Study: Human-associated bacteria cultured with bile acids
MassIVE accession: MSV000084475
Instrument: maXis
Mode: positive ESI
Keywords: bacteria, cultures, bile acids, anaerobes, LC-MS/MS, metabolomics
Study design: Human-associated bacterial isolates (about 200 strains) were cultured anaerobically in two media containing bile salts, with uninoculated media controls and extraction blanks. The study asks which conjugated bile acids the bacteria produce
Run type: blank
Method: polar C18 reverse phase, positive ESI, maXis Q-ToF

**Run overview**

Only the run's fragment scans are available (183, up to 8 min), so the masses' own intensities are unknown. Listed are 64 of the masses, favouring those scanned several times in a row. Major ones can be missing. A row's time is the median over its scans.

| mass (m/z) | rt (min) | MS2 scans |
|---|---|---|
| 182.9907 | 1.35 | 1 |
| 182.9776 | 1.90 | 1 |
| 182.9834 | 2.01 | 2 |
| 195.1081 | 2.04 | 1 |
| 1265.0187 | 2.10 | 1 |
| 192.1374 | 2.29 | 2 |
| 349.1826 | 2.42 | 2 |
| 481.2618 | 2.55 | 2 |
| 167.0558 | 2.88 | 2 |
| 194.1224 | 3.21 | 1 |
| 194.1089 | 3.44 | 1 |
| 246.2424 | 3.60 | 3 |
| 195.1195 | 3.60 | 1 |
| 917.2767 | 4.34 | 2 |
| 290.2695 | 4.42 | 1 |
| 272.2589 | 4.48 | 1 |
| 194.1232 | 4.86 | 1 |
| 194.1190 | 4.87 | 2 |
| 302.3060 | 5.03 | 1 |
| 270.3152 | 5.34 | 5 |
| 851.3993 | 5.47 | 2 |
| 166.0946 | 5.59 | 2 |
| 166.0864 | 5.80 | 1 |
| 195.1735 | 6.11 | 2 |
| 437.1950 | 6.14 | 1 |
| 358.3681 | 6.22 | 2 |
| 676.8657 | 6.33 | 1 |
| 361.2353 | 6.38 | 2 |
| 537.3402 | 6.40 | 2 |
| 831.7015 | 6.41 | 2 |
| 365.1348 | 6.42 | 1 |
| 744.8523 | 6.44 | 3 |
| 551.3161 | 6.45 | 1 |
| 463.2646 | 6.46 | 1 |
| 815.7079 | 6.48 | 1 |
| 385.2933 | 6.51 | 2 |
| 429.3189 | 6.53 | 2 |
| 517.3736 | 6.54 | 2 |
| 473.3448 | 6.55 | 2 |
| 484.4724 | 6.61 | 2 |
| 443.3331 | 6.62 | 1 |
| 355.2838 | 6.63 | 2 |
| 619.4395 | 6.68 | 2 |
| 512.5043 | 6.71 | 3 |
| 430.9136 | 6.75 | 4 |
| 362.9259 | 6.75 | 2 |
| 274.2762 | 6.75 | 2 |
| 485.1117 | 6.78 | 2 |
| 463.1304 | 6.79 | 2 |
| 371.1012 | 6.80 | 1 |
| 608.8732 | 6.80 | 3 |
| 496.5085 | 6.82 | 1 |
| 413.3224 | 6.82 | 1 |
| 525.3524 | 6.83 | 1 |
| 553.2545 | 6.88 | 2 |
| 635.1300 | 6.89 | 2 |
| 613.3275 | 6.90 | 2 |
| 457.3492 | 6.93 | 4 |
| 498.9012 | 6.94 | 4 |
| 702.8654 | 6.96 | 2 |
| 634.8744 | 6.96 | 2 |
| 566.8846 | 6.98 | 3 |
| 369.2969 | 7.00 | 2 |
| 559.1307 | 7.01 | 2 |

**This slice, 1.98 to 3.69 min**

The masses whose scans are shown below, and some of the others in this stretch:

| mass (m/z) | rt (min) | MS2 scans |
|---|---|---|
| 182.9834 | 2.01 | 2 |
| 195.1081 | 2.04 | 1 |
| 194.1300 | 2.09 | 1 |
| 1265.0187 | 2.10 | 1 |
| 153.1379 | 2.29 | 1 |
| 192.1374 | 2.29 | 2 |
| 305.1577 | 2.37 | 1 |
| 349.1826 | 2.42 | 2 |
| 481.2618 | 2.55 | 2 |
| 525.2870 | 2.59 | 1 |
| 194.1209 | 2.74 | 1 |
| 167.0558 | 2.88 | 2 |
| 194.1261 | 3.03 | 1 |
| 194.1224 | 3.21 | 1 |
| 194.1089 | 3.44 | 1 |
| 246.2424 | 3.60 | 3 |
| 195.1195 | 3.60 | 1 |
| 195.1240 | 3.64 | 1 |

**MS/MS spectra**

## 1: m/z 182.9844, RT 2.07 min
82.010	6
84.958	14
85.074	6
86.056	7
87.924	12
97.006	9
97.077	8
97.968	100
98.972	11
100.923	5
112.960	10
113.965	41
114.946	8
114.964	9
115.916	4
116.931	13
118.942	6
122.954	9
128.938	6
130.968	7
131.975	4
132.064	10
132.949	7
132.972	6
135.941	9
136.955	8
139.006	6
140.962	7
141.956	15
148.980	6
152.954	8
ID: Likely inorganic or metal-containing ion.

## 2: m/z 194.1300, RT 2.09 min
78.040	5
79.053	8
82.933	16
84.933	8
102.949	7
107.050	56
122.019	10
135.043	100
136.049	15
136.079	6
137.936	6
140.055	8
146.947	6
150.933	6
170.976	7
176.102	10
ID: Best ion formula, uncertain: C10H16N3O+. The call may need more than this one scan.

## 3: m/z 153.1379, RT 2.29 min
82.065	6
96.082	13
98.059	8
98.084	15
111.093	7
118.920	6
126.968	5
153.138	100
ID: The ion is C9H17N2+. This scan alone may not settle the call.

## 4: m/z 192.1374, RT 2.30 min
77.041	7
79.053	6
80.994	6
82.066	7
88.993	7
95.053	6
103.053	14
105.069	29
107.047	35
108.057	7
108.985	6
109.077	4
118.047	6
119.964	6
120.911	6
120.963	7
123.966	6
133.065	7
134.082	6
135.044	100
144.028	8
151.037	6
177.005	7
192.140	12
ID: The ion is C12H18NO+. This scan alone may not settle the call. Much of the strong signal is not assigned to this ion.

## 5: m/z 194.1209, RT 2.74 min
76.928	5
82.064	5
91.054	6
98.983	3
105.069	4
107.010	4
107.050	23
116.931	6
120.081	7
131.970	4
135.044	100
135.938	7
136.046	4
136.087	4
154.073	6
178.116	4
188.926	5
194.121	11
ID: No confident formula. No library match.

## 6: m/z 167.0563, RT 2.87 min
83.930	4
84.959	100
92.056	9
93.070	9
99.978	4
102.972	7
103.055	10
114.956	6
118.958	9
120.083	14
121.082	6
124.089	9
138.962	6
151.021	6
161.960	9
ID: Best ion formula, uncertain: C6H15OS2+. Another ion of the same compound would help confirm this. Much of the strong signal is not assigned to this ion.

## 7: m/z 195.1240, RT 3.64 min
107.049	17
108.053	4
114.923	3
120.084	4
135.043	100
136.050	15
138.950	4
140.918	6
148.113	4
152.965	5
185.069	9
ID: Losses from the precursor: C3H9N to 136.050. Formula candidates: C9H15N4O+ 0.41. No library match.

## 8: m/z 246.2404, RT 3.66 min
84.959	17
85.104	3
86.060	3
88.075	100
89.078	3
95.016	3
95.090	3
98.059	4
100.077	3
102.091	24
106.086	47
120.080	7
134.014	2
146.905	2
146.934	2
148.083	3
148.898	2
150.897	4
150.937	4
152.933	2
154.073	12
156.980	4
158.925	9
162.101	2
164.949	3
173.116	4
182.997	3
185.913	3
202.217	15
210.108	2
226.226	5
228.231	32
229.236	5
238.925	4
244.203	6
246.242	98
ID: Small ions: 88.075 C4H10NO+. No confident formula. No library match.

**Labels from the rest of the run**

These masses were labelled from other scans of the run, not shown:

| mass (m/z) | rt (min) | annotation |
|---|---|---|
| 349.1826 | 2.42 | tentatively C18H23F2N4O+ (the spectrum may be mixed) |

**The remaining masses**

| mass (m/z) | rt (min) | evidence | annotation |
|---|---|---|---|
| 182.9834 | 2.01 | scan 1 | probably an inorganic or metal-containing ion |
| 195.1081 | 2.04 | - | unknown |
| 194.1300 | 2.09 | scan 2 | tentatively C10H16N3O+ |
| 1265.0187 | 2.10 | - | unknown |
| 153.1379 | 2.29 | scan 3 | probably C9H17N2+ |
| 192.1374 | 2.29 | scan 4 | probably C12H18NO+ (the spectrum may be mixed) |
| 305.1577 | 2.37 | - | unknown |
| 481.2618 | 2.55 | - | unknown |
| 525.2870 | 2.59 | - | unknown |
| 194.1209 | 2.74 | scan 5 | unknown |
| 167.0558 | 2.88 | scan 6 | tentatively C6H15OS2+ (the spectrum may be mixed) |
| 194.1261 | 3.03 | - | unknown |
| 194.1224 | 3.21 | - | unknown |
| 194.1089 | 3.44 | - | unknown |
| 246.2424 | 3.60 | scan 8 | unknown |
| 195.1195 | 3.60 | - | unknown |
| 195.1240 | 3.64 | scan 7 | unknown |